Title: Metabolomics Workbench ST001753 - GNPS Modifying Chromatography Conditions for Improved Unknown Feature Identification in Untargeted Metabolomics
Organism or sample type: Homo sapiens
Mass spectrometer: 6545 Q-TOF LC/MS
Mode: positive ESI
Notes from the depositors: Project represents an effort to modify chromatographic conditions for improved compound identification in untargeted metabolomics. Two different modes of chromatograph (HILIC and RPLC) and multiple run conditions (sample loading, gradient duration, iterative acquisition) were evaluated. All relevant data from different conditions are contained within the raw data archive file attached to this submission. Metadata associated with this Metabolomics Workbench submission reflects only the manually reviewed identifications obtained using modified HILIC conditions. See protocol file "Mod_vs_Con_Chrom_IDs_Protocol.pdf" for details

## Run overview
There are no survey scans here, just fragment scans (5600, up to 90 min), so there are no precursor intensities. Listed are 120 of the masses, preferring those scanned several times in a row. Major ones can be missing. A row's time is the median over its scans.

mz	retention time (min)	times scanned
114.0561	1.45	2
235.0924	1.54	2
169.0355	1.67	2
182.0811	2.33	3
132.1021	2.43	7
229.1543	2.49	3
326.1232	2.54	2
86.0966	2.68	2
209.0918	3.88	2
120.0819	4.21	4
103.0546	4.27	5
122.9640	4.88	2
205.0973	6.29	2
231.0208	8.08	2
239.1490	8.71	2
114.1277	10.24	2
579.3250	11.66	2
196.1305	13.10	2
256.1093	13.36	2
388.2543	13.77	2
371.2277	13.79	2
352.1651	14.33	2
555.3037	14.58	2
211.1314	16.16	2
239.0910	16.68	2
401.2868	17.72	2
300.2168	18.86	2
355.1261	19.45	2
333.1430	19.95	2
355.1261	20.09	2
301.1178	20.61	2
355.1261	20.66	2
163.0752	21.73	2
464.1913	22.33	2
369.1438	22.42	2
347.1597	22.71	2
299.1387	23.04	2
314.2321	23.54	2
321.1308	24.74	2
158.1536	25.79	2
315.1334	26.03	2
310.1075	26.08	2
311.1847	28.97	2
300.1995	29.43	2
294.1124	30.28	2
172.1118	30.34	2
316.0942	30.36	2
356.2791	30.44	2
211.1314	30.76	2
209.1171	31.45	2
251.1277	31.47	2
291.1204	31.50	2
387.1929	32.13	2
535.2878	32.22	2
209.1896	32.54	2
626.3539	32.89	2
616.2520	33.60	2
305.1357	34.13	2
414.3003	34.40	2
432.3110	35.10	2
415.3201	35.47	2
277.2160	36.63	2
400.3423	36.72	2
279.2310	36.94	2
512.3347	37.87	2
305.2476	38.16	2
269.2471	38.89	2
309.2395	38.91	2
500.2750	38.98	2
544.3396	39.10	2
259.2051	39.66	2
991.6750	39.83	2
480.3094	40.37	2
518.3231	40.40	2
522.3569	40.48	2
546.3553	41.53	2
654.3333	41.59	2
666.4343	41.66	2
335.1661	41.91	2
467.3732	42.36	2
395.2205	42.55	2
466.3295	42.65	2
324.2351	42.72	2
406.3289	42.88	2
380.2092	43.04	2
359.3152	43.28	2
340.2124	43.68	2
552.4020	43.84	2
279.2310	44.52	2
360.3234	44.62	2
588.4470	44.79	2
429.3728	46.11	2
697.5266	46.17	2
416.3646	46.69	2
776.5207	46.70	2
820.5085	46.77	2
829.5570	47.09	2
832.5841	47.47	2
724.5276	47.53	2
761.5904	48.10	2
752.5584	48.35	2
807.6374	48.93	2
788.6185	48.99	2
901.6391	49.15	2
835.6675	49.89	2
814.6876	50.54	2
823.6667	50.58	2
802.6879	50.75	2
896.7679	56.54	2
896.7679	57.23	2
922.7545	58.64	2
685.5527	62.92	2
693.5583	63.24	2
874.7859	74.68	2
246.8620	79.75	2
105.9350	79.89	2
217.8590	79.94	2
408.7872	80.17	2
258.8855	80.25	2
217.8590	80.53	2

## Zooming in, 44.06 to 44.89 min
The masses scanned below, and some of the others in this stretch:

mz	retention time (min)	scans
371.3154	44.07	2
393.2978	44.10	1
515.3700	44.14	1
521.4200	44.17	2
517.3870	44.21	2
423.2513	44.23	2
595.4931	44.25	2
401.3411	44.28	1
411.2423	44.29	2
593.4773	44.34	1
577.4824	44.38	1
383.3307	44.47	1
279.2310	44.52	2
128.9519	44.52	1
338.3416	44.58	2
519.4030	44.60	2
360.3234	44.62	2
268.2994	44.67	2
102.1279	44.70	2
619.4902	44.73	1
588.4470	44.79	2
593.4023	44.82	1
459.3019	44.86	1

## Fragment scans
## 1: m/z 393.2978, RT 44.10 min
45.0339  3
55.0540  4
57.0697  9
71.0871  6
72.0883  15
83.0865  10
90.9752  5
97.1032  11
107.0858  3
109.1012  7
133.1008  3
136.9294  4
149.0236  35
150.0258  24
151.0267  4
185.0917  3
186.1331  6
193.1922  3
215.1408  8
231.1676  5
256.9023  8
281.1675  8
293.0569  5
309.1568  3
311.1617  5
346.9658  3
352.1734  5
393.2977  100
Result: Composition C22H42NaO4+; not identified further. Another ion of the same compound would help confirm this.

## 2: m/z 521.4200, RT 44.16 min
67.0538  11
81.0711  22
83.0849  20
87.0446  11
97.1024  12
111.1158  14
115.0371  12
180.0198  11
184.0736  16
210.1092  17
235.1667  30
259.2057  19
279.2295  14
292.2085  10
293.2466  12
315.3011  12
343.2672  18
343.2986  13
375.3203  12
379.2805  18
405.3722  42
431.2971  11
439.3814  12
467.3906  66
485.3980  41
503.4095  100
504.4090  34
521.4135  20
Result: Best ion formula, uncertain: C32H57O5+. Estimated probability 0.65.
Annotated peaks: 67.0538 C5H7+ | 81.0711 C6H9+ | 83.0849 C6H11+ | 87.0446 C4H7O2+ | 97.1024 C7H13+ | 111.1158 C8H15+ | 259.2057 C18H27O+ | 279.2295 C18H31O2+ | 293.2466 C19H33O2+ | 343.2986 C24H39O+ | 405.3722 C27H49O2+ | 467.3906 C32H51O2+ loss of 3 H2O | 485.3980 C32H53O3+ loss of 2 H2O | 503.4095 C32H55O4+ loss of H2O | 521.4135 C32H57O5+ (precursor)

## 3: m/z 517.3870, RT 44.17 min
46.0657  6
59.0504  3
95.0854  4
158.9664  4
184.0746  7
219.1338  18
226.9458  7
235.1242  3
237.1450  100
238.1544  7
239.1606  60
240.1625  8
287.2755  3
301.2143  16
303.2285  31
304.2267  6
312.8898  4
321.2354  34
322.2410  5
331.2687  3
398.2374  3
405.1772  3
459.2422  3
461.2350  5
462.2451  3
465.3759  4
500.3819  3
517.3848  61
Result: Best ion formula, uncertain: C30H54NaO5+. Estimated probability 0.57.
Annotated peaks: 219.1338 C12H20NaO2+ | 237.1450 C12H22NaO3+ | 239.1606 C12H24NaO3+ | 301.2143 C18H30NaO2+ | 303.2285 C18H32NaO2+ | 517.3848 C30H54NaO5+ (precursor)

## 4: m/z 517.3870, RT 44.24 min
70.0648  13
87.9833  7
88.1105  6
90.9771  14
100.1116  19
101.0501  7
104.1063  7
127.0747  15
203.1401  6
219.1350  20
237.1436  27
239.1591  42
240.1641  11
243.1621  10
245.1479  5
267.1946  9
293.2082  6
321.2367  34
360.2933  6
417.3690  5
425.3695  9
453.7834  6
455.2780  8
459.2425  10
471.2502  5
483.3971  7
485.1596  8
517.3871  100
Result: Neutral losses: H2S to 483.3971. Low-mass fragments fit 104.1063 C5H14NO+, 100.1116 C6H14N+, 70.0648 C4H8N+. Commonly read as 104.1063 (choline), 70.0648 (proline immonium), though other structures fit. No confident formula. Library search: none.

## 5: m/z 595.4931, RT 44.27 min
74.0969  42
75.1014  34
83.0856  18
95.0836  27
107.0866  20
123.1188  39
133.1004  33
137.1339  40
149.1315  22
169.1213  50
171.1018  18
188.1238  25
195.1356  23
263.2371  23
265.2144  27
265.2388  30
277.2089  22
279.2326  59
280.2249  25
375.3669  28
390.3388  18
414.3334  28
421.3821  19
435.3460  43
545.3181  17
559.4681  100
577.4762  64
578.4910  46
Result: Best ion formula, uncertain: C36H67O6+.

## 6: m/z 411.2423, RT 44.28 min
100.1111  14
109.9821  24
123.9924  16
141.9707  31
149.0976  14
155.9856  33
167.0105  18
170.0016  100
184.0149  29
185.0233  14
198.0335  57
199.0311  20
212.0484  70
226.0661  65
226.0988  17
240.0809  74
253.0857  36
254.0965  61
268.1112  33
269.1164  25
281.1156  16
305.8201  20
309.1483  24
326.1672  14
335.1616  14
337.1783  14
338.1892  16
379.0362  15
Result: Low-mass fragments fit 100.1111 C6H14N+. No confident formula. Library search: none.

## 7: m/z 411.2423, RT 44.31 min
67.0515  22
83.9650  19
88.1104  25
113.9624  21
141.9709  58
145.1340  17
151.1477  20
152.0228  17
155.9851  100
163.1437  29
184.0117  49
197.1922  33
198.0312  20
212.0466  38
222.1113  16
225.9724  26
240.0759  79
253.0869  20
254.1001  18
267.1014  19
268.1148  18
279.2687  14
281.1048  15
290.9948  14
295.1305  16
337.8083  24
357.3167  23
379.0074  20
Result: Low-mass fragments fit 151.1477 C11H19+. No confident formula. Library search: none.

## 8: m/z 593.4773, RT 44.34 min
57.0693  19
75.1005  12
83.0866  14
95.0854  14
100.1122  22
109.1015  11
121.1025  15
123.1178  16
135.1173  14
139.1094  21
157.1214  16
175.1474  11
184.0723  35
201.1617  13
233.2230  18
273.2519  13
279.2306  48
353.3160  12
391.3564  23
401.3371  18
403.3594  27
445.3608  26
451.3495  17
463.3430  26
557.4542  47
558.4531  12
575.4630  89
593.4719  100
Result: Neutral losses: H2O to 575.4630, 2 H2O to 557.4542. Low-mass fragments fit 135.1173 C10H15+, 123.1178 C9H15+, 109.1015 C8H13+, 100.1122 C6H14N+, 95.0854 C7H11+, 83.0866 C6H11+, 57.0693 C4H9+. No confident formula. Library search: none.

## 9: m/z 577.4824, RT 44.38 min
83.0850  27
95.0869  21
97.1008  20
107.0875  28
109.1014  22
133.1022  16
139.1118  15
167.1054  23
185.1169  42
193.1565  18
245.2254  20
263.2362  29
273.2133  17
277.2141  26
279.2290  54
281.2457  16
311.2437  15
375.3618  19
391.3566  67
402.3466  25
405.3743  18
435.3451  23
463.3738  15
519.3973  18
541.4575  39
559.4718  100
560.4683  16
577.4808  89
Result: Best ion formula, uncertain: C36H65O5+. Estimated probability 0.82.
Annotated peaks: 83.0850 C6H11+ | 97.1008 C7H13+ | 109.1014 C8H13+ | 133.1022 C10H13+ | 139.1118 C9H15O+ | 167.1054 C10H15O2+ | 185.1169 C10H17O3+ | 245.2254 C18H29+ | 263.2362 C18H31O+ | 277.2141 C18H29O2+ | 281.2457 C18H33O2+ | 375.3618 C26H47O+ | 391.3566 C26H47O2+ | 405.3743 C27H49O2+ | 435.3451 C27H47O4+ | 463.3738 C29H51O4+ | 541.4575 C36H61O3+ loss of 2 H2O | 559.4718 C36H63O4+ loss of H2O | 577.4808 C36H65O5+ (precursor)

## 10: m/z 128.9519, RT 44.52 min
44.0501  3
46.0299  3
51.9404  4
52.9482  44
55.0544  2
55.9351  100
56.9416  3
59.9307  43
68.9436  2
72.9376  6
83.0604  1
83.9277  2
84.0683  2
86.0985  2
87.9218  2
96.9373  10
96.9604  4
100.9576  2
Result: Reads as inorganic or metal-containing ion. Estimated probability 0.80.

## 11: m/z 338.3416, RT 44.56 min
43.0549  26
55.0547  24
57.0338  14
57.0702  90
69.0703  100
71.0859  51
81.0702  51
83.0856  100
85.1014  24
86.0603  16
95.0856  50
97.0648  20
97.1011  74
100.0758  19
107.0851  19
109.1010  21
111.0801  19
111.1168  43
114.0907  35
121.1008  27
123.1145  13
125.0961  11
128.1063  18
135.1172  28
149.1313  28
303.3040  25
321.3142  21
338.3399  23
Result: Likely formula C22H43NO ([M+H]+, ion C22H44NO+). Estimated probability 0.93.
Annotated peaks: 43.0549 C3H7+ | 55.0547 C4H7+ | 57.0338 C3H5O+ | 57.0702 C4H9+ | 69.0703 C5H9+ | 71.0859 C5H11+ | 81.0702 C6H9+ | 83.0856 C6H11+ | 85.1014 C6H13+ | 86.0603 C4H8NO+ | 95.0856 C7H11+ | 97.0648 C6H9O+ | 97.1011 C7H13+ | 100.0758 C5H10NO+ | 107.0851 C8H11+ | 109.1010 C8H13+ | 111.0801 C7H11O+ | 111.1168 C8H15+ | 114.0907 C6H12NO+ | 121.1008 C9H13+ | 125.0961 C8H13O+ | 128.1063 C7H14NO+ | 135.1172 C10H15+ | 149.1313 C11H17+ | 303.3040 C22H39+ loss of H2O + NH3 | 321.3142 C22H41O+ loss of NH3 | 338.3399 C22H44NO+ (precursor)

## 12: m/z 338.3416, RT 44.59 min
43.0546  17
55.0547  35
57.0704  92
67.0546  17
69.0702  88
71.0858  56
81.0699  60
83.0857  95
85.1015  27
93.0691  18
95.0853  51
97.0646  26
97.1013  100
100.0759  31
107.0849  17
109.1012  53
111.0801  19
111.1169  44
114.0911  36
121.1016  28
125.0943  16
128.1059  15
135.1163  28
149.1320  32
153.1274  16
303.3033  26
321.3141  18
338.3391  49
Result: Likely formula C22H43NO ([M+H]+, ion C22H44NO+). Estimated probability 0.93. Class: Fatty Acyls.
Annotated peaks: 43.0546 C3H7+ | 55.0547 C4H7+ | 57.0704 C4H9+ | 67.0546 C5H7+ | 69.0702 C5H9+ | 71.0858 C5H11+ | 81.0699 C6H9+ | 83.0857 C6H11+ | 85.1015 C6H13+ | 93.0691 C7H9+ | 95.0853 C7H11+ | 97.0646 C6H9O+ | 97.1013 C7H13+ | 100.0759 C5H10NO+ | 107.0849 C8H11+ | 109.1012 C8H13+ | 111.0801 C7H11O+ | 111.1169 C8H15+ | 114.0911 C6H12NO+ | 121.1016 C9H13+ | 128.1059 C7H14NO+ | 135.1163 C10H15+ | 149.1320 C11H17+ | 153.1274 C10H17O+ | 303.3033 C22H39+ loss of H2O + NH3 | 321.3141 C22H41O+ loss of NH3 | 338.3391 C22H44NO+ (precursor)

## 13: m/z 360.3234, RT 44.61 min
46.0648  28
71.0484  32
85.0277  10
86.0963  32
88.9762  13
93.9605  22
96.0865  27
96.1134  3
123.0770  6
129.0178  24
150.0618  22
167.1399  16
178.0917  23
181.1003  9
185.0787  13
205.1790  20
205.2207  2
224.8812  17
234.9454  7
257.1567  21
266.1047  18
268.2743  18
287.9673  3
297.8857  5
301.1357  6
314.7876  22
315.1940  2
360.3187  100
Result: Elutes with scan 11, and together they fit one molecule, C22H43NO, as [M+H]+ there and [M+Na]+ here. From this scan alone: Low-mass fragments fit 86.0963 C5H12N+, 46.0648 C2H8N+. Commonly read as 86.0963 (leucine or isoleucine immonium), though other structures fit. No confident formula. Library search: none.

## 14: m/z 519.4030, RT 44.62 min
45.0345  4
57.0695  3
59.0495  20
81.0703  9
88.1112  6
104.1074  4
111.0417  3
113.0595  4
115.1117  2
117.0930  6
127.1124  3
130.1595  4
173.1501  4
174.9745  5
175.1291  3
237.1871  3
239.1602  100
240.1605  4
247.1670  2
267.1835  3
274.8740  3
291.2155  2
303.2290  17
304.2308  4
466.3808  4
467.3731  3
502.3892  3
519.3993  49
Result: Low-mass fragments fit 88.1112 C5H14N+, 81.0703 C6H9+, 59.0495 C3H7O+. No confident formula. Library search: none.

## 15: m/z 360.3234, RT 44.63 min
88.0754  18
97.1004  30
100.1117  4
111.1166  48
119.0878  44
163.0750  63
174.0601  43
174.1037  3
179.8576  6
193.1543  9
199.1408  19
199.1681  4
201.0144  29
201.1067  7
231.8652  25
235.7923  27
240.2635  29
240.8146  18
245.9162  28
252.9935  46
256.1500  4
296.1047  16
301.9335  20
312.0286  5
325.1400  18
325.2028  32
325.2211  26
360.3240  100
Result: Comes out with scan 11, and together they fit one molecule, C22H43NO, as [M+H]+ there and [M+Na]+ here. The ion is then C22H43NNaO+.

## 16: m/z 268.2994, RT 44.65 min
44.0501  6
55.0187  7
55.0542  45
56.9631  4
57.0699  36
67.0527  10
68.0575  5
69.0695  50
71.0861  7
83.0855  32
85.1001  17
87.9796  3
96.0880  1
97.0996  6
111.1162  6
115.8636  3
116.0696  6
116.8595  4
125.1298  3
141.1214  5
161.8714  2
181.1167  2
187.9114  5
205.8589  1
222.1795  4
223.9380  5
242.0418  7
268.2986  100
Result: Tentatively 2-dodecyl-6-methylpiperidine, CCCCCCCCCCCCC1CCCC(C)N1 or a related isomer (C18H37N, [M+H]+). Estimated probability 0.56. Class: Harmala alkaloids.
Annotated peaks: 44.0501 C2H6N+ | 55.0542 C4H7+ | 57.0699 C4H9+ | 69.0695 C5H9+ | 71.0861 C5H11+ | 83.0855 C6H11+ | 85.1001 C6H13+ | 111.1162 C8H15+ | 268.2986 C18H38N+ (precursor)

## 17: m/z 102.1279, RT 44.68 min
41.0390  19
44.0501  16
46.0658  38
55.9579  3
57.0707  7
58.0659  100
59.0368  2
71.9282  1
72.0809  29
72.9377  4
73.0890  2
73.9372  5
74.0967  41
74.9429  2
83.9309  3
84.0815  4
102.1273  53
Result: Tentatively Triethylamine, CCN(CC)CC or a related isomer (C6H15N, [M+H]+). Estimated probability 0.50. Class: Organonitrogen compounds.
Annotated peaks: 41.0390 C3H5+ | 44.0501 C2H6N+ loss of C4H10 | 46.0658 C2H8N+ loss of C4H8 | 57.0707 C4H9+ loss of C2H7N | 58.0659 C3H8N+ loss of C3H8 | 72.0809 C4H10N+ loss of C2H6 | 74.0967 C4H12N+ loss of C2H4 | 102.1273 C6H16N+ (precursor)
Structure candidates for C6H15N [M+H]+, most likely first: 0.48 Triethylamine, CCN(CC)CC | 0.52 not listed

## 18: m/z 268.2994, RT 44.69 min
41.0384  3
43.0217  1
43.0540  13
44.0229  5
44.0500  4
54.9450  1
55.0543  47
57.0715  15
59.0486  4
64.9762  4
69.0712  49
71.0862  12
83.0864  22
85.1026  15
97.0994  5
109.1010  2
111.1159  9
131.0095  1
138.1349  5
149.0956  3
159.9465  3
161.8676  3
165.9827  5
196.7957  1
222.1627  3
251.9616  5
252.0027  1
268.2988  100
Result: Low-mass fragments fit 111.1159 C8H15+, 83.0864 C6H11+, 71.0862 C5H11+, 59.0486 C3H7O+, 55.0543 C4H7+, 44.0500 C2H6N+, 43.0540 C3H7+, 41.0384 C3H5+. No confident formula. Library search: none.

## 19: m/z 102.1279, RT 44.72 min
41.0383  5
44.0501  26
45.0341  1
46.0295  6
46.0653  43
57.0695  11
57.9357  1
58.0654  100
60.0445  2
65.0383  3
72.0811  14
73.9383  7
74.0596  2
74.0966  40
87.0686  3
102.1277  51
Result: Tentatively Triethylamine, CCN(CC)CC or a related isomer (C6H15N, [M+H]+). Estimated probability 0.50.
Annotated peaks: 41.0383 C3H5+ | 44.0501 C2H6N+ loss of C4H10 | 46.0653 C2H8N+ loss of C4H8 | 57.0695 C4H9+ loss of C2H7N | 58.0654 C3H8N+ loss of C3H8 | 72.0811 C4H10N+ loss of C2H6 | 74.0966 C4H12N+ loss of C2H4 | 102.1277 C6H16N+ (precursor)
Structure candidates for C6H15N [M+H]+, most likely first: 0.48 Triethylamine, CCN(CC)CC | 0.52 not listed

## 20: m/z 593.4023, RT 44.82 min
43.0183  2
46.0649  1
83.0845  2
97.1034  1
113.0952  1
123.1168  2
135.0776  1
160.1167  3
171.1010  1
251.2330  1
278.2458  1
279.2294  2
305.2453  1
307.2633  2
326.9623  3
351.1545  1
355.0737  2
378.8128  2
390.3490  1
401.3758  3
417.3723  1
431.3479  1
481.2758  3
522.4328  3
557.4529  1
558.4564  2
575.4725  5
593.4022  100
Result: Composition C32H58NaO8+; not identified further. Another ion of the same compound would help confirm this.

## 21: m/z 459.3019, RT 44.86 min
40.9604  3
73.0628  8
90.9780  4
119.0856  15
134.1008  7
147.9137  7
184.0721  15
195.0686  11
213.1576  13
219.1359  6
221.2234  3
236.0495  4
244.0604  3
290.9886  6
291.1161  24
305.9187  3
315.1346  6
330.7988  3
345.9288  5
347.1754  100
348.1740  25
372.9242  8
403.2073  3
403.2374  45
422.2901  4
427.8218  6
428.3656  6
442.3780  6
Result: Best ion formula, uncertain: C28H44O3P+. Estimated probability 0.66.
Annotated peaks: 119.0856 C9H11+ | 291.1161 C16H20O3P+ | 347.1754 C20H28O3P+ | 403.2374 C24H36O3P+ loss of C4H8

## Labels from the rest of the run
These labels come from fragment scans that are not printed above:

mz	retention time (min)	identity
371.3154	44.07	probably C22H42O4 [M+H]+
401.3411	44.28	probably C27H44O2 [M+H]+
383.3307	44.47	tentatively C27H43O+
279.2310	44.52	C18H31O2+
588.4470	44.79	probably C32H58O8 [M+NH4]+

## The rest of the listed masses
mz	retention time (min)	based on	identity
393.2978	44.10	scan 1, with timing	probably [M+Na]+ of the molecule that gives 371.3154 (C22H42O4)
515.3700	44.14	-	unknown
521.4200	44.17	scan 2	tentatively C32H57O5+
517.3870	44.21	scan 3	tentatively C30H54NaO5+
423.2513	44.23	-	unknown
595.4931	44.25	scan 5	tentatively C36H67O6+
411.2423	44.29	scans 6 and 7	unknown
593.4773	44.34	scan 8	unknown
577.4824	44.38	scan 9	tentatively C36H65O5+
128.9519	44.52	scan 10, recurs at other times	probably an inorganic or metal-containing ion (perhaps background, or a peak's tail)
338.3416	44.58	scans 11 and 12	probably C22H43NO [M+H]+
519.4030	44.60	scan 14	unknown
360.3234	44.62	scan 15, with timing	probably [M+Na]+ of the molecule that gives 338.3416 (C22H43NO)
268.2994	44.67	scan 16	tentatively 2-dodecyl-6-methylpiperidine or an isomer, C18H37N [M+H]+
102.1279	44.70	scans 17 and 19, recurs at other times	tentatively Triethylamine or an isomer, C6H15N [M+H]+, usually a lab contaminant (perhaps background, or a peak's tail)
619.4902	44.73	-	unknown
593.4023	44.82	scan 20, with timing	probably [M+Na]+ of the molecule that gives 588.4470 (C32H58O8)
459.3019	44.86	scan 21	tentatively C28H44O3P+

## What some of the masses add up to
- At 44.07 min, 2 masses probably come from one molecule, C22H42O4: 371.3154 [M+H]+ and 393.2978 [M+Na]+.
- At 44.58 min, 2 masses probably come from one molecule, C22H43NO: 338.3416 [M+H]+ and 360.3234 [M+Na]+.
- At 44.79 min, 2 masses probably come from one molecule, C32H58O8: 588.4470 [M+NH4]+ and 593.4023 [M+Na]+.